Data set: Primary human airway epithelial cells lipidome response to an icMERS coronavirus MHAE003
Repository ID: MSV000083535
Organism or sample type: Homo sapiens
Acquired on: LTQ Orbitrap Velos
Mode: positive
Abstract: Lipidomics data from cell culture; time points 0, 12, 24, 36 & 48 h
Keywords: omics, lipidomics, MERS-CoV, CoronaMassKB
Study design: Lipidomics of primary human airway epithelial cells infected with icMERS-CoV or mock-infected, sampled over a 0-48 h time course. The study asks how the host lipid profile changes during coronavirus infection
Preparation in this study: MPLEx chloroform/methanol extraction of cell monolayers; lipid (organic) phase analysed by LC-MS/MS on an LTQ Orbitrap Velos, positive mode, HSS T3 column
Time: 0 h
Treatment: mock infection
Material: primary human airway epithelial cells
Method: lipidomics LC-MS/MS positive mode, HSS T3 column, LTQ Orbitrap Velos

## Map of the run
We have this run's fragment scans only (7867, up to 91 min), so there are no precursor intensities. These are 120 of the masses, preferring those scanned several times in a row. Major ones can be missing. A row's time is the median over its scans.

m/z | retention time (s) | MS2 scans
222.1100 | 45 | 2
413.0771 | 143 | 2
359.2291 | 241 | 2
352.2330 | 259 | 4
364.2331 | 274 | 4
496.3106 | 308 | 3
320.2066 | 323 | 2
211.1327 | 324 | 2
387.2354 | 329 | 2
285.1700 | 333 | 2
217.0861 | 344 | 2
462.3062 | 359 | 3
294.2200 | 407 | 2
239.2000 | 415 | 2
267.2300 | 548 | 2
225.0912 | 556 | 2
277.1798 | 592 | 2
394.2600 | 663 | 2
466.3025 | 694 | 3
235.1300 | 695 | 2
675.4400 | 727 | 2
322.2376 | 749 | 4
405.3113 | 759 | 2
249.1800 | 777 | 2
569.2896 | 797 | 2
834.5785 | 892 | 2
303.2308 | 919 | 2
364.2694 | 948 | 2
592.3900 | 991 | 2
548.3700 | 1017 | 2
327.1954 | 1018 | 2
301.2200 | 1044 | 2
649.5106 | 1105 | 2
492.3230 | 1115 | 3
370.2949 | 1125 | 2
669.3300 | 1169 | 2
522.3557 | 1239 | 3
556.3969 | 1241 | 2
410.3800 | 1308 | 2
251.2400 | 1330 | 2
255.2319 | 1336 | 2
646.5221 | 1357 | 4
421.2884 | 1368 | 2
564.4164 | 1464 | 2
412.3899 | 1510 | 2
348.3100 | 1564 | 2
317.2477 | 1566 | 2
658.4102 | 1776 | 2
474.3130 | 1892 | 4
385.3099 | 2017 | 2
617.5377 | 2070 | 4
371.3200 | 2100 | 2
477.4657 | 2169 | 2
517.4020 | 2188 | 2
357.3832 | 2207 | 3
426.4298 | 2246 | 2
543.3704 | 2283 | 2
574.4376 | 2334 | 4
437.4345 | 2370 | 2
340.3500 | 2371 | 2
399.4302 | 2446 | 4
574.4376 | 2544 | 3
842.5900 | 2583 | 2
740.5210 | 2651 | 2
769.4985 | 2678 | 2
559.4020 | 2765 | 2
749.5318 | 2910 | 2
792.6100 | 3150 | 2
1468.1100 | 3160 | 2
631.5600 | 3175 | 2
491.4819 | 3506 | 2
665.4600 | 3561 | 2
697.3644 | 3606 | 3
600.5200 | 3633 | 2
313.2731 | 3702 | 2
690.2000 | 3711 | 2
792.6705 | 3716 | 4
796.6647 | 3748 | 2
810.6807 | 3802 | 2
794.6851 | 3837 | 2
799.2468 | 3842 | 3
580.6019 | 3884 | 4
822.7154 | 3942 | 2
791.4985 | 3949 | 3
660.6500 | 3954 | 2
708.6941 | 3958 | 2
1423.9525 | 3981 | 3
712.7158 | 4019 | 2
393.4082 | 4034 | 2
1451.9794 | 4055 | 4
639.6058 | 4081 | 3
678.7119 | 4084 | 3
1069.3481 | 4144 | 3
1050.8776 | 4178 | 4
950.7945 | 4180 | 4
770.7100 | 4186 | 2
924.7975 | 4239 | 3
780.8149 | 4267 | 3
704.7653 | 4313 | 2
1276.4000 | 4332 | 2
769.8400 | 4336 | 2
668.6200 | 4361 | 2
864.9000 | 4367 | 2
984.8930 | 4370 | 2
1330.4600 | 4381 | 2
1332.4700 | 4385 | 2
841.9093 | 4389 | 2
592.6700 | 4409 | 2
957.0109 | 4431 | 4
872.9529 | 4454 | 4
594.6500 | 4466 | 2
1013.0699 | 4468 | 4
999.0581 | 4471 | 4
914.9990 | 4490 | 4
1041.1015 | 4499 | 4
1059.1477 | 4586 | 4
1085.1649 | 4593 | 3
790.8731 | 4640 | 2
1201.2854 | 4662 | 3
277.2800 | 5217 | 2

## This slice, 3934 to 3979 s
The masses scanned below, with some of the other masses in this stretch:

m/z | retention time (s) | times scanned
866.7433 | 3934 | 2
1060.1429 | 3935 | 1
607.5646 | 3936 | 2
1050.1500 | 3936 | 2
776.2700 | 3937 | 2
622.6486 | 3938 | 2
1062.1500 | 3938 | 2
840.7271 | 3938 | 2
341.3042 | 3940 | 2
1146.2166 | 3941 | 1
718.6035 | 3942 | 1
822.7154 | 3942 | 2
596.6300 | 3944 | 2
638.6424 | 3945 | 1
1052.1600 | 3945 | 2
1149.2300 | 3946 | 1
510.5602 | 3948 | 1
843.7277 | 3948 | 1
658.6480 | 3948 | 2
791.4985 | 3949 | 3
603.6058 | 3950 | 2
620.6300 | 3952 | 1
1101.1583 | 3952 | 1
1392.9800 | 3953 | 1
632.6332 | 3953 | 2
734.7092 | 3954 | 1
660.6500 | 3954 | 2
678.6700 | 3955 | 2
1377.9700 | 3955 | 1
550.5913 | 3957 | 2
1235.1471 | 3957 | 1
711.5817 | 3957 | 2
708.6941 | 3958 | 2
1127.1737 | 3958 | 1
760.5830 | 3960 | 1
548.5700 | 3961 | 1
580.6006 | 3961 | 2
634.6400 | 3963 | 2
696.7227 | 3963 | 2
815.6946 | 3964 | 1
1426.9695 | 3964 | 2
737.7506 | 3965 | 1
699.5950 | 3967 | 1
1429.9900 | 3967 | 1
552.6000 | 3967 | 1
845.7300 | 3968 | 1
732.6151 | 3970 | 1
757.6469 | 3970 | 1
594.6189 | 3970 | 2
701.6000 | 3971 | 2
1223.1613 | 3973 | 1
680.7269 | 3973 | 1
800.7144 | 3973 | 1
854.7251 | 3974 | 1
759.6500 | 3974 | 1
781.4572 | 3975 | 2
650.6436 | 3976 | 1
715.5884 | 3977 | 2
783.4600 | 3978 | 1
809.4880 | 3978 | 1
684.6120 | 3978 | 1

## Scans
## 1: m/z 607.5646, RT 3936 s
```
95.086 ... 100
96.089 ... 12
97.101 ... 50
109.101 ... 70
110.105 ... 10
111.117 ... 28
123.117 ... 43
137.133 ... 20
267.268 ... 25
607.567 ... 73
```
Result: Composition C39H75O4+; not identified further. Confidence 1.00. Class: Glycerolipids.
Annotated peaks:
- 95.086 = C7H11+
- 97.101 = C7H13+
- 109.101 = C8H13+
- 111.117 = C8H15+
- 123.117 = C9H15+
- 137.133 = C10H17+
- 267.268 = C18H35O+
- 607.567 = precursor

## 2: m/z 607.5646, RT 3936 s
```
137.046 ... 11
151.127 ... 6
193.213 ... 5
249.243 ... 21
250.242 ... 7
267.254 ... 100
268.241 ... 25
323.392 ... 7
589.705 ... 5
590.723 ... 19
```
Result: Composition C39H75O4+; not identified further. A better scan would help confirm this.

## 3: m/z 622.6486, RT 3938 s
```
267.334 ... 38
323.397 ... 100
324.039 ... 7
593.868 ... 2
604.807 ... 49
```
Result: Best ion formula, uncertain: C41H84NO2+. A better scan would help confirm this. Much of the strong signal is not assigned to this ion.

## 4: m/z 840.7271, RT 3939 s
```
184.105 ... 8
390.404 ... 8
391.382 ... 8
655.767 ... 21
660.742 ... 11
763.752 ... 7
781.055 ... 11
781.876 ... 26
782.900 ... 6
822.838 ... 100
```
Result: Best ion formula, uncertain: C50H98NO8+. Much of the strong signal is not assigned to this ion.

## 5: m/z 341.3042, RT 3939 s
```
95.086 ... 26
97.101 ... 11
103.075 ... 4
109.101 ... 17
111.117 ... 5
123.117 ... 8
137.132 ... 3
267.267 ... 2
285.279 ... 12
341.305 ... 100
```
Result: Ion C21H41O3+, likely [M+H]+ of C21H40O3; structure open. Confidence 0.72.
Annotated peaks:
- 95.086 = C7H11+
- 97.101 = C7H13+
- 103.075 = C5H11O2+
- 109.101 = C8H13+
- 111.117 = C8H15+
- 123.117 = C9H15+
- 137.132 = C10H17+
- 267.267 = C18H35O+ (C3H6O2 lost)
- 285.279 = C18H37O2+ (C3H4O lost)
- 341.305 = precursor

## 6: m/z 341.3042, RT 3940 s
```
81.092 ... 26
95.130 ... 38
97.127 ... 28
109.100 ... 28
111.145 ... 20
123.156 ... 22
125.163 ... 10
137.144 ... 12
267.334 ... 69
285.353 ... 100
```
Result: Best ion formula, uncertain: C21H41O3+. Much of the strong signal is not assigned to this ion.

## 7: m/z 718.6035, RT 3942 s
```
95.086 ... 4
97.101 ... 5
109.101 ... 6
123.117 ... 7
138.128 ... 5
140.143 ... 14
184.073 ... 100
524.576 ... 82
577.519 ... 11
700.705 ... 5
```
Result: Fragments with one fitting formula: 140.143 C9H18N+, 123.117 C9H15+, 109.101 C8H13+.

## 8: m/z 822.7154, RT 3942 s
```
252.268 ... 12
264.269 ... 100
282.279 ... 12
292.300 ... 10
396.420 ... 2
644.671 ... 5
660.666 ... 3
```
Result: A weak lead: HexCer 44:1;O2, C50H97NO8, [M+H-H2O]+. Confidence 0.51.
Annotated peaks:
- 252.268 = C17H34N+
- 264.269 = C18H34N+
- 282.279 = C18H36NO+
- 292.300 = C20H38N+
- 644.671 = C44H86NO+ (C6H10O6 lost)

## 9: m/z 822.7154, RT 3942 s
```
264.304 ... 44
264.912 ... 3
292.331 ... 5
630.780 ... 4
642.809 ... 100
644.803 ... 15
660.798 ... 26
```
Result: Composition C50H96NO7+; not identified further. A better scan would help confirm this. Much of the strong signal is not assigned to this ion.

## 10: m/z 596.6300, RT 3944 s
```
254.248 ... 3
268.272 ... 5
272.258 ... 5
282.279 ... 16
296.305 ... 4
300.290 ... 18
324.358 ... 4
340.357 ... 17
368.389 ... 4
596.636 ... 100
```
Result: Formula candidates: C39H82NO2+, score 0.34.

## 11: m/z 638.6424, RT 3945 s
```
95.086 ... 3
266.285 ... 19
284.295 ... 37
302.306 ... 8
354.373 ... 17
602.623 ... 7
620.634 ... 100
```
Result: Probably Cer 41:0;O2, C41H83NO3, as [M+H]+. Confidence 0.82.
Annotated peaks:
- 266.285 = C18H36N+
- 284.295 = C18H38NO+
- 302.306 = C18H40NO2+
- 354.373 = C23H48NO+
- 602.623 = C41H80NO+ (2 H2O lost)
- 620.634 = C41H82NO2+ (H2O lost)

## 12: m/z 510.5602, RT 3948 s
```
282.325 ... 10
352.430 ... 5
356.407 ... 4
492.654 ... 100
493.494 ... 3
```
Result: Best ion formula, uncertain: C34H72NO+.

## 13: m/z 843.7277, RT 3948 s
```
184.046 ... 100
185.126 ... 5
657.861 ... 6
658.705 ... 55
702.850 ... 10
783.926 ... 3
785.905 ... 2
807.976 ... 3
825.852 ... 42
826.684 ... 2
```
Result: Best ion formula, uncertain: C49H100N2O6P+. A better scan would help confirm this. Much of the strong signal is not assigned to this ion.

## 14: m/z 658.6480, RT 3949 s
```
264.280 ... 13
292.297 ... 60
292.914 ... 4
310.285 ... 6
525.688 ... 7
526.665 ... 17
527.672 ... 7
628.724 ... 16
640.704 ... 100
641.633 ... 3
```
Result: Composition C44H84NO2+; not identified further. A better scan would help confirm this. Much of the strong signal is not assigned to this ion.

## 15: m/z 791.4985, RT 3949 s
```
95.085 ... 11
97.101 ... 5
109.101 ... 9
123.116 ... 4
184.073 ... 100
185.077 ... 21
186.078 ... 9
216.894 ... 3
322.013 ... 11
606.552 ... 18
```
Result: Fragments with one fitting formula: 109.101 C8H13+, 95.085 C7H11+.

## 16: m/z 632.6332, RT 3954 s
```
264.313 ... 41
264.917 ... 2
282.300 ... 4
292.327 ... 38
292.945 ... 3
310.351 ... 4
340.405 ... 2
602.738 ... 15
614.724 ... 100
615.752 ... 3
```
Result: Composition C42H82NO2+; not identified further. A better scan would help confirm this. Much of the strong signal is not assigned to this ion.

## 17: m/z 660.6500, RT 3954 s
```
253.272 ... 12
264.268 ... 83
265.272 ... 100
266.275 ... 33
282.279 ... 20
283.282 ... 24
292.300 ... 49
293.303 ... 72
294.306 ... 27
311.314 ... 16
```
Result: Not annotated.

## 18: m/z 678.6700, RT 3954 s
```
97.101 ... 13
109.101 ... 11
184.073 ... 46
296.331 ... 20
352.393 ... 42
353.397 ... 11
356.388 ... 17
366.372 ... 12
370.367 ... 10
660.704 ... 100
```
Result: Fragments with one fitting formula: 109.101 C8H13+, 97.101 C7H13+.

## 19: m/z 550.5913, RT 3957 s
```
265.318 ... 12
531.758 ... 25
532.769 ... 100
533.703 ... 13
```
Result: Best ion formula, uncertain: C37H76NO+.

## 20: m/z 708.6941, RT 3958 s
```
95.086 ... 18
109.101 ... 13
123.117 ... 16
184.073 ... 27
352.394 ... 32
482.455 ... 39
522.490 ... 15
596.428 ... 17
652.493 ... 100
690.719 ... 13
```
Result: Fragments with one fitting formula: 123.117 C9H15+, 109.101 C8H13+, 95.086 C7H11+.

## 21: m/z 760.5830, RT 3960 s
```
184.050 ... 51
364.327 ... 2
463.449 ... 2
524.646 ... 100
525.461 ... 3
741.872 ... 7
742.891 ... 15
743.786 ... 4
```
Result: Best ion formula, uncertain: C42H83NO8P+. Much of the strong signal is not assigned to this ion.

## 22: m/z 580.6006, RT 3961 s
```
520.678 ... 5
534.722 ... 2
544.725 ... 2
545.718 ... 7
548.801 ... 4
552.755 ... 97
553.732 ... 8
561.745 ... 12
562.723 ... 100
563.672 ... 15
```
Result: Composition C38H78NO2+; not identified further. A better scan would help confirm this. Much of the strong signal is not assigned to this ion.

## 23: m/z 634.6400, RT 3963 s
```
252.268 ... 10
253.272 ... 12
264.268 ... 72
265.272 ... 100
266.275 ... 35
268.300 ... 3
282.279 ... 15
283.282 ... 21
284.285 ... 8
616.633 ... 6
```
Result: Best ion formula, uncertain: C42H82NO2+. What was isolated is the M+2 isotope of that ion.

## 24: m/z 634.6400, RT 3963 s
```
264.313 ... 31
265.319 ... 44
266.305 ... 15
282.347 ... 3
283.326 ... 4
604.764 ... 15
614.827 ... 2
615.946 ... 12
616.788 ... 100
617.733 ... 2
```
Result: Reads as inorganic or metal-containing ion. A better scan would help confirm this. Confidence 0.78.

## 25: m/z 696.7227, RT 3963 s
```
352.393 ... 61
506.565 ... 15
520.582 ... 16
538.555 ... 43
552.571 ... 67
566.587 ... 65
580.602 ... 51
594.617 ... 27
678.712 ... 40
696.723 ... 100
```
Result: Reads as inorganic or metal-containing ion. Confidence 0.80.

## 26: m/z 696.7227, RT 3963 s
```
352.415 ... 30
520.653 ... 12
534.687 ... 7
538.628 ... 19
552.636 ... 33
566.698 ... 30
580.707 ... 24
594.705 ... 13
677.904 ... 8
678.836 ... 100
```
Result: Reads as inorganic or metal-containing ion. A better scan would help confirm this. Confidence 0.78.

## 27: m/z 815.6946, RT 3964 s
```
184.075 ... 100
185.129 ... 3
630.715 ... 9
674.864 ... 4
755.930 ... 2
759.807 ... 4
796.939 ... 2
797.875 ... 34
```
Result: Best ion formula, uncertain: C47H96N2O6P+. A better scan would help confirm this. Confidence 0.69.
Annotated peaks:
- 184.075 = C12H10NO+

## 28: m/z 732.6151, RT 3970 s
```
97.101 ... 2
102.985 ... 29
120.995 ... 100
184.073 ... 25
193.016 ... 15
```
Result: Best ion formula, uncertain: C42H86NO6S+. Confidence 0.68.
Annotated peaks:
- 102.985 = C3H3O2S+
- 120.995 = C3H5O3S+
- 193.016 = C6H9O5S+
Chance of each structure for C42H82O6S [M+NH4]+:
- octadecyl 3-(3-octadecoxy-3-oxopropyl)sulfonylpropanoate, CCCCCCCCCCCCCCCCCCOC(=O)CCS(=O)(=O)CCC(=O)OCCCCCCCCCCCCCCCCCC: 24%
- something else: 76%

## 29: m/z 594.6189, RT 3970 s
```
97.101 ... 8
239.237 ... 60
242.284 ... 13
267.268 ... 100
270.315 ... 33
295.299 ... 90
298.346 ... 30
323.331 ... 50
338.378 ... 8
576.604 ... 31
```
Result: Ion C39H80NO2+, likely [M+H]+ of C39H79NO2; structure open. A better scan would help confirm this. Confidence 0.80.
Annotated peaks:
- 97.101 = C7H13+
- 239.237 = C16H31O+
- 242.284 = C16H36N+
- 267.268 = C18H35O+
- 270.315 = C18H40N+
- 295.299 = C20H39O+
- 298.346 = C20H44N+
- 323.331 = C22H43O+
- 338.378 = C23H48N+
- 576.604 = C39H78NO+ (H2O lost)

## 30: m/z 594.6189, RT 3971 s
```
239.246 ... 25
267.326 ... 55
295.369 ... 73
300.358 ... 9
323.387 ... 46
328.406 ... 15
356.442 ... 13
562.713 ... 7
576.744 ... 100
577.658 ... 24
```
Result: Best ion formula, uncertain: C39H80NO2+. A better scan would help confirm this.

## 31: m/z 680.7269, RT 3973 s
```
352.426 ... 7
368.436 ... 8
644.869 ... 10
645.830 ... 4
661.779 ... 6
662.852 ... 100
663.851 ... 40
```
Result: Reads as inorganic or metal-containing ion. A better scan would help confirm this. Confidence 0.78.

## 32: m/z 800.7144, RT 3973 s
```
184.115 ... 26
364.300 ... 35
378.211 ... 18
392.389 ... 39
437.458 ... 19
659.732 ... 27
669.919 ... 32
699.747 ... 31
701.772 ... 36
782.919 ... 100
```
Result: Best ion formula, uncertain: C51H94NO5+. A better scan would help confirm this. Much of the strong signal is not assigned to this ion.

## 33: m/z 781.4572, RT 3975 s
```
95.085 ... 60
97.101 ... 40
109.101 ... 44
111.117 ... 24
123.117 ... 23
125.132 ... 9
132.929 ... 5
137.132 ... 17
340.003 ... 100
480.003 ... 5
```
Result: Fragments with one fitting formula: 137.132 C10H17+, 125.132 C9H17+, 123.117 C9H15+, 111.117 C8H15+, 109.101 C8H13+, 97.101 C7H13+, 95.085 C7H11+.

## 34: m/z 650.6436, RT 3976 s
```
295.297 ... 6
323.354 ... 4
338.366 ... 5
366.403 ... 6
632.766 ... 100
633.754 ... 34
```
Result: Best ion formula, uncertain: C42H84NO3+.

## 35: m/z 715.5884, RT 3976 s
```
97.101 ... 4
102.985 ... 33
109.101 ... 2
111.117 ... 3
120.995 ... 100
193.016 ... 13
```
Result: Formula candidates: C42H83O6S+, score 0.10.

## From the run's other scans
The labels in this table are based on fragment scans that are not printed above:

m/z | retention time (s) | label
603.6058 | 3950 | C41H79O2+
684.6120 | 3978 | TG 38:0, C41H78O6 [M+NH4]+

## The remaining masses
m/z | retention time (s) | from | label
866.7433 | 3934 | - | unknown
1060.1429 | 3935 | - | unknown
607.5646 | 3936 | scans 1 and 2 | C39H75O4+
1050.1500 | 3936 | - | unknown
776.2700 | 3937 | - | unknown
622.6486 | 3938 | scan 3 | tentatively C41H84NO2+ (the spectrum may be mixed)
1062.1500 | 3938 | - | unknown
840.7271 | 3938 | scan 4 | tentatively C50H98NO8+ (the spectrum may be mixed)
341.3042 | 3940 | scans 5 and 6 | probably C21H40O3 [M+H]+
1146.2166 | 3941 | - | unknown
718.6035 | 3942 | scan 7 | unknown
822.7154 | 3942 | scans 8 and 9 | tentatively HexCer 44:1;O2, C50H97NO8 [M+H-H2O]+
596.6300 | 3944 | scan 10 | unknown
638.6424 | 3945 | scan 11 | likely Cer 41:0;O2, C41H83NO3 [M+H]+
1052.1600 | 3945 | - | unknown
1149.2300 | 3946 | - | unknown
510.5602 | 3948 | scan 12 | tentatively C34H72NO+
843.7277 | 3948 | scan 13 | tentatively C49H100N2O6P+ (the spectrum may be mixed)
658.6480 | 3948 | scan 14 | probably C44H84NO2+ (the spectrum may be mixed)
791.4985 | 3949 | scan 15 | unknown
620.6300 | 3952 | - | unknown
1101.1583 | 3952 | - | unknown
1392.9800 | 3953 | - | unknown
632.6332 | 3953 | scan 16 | probably C42H82NO2+ (the spectrum may be mixed)
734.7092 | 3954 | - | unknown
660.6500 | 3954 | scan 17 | unknown
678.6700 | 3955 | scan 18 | unknown
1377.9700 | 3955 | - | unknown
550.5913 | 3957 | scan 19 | tentatively C37H76NO+
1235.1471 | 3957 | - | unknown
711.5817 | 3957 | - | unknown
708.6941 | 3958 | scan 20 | unknown
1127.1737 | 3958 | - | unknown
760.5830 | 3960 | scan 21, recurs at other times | tentatively C42H83NO8P+ (the spectrum may be mixed) (perhaps background, or a peak's tail)
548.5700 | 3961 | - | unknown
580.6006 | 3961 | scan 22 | probably C38H78NO2+ (the spectrum may be mixed)
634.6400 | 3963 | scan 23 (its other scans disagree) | perhaps an isotope peak of C42H82NO2+
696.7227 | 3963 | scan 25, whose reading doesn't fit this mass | unknown
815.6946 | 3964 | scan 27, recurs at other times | tentatively C47H96N2O6P+ (perhaps background, or a peak's tail)
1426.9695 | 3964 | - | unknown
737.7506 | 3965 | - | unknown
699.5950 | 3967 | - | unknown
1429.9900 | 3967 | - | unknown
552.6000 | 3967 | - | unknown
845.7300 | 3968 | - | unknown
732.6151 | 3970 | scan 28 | tentatively C42H86NO6S+
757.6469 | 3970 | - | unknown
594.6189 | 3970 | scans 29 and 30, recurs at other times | probably C39H79NO2 [M+H]+ (perhaps background, or a peak's tail)
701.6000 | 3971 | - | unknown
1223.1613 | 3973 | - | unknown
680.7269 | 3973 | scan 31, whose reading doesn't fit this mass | unknown
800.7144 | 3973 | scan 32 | tentatively C51H94NO5+ (the spectrum may be mixed)
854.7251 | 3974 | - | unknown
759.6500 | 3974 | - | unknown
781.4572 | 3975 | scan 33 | unknown
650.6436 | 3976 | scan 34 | tentatively C42H84NO3+
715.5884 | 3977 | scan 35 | unknown
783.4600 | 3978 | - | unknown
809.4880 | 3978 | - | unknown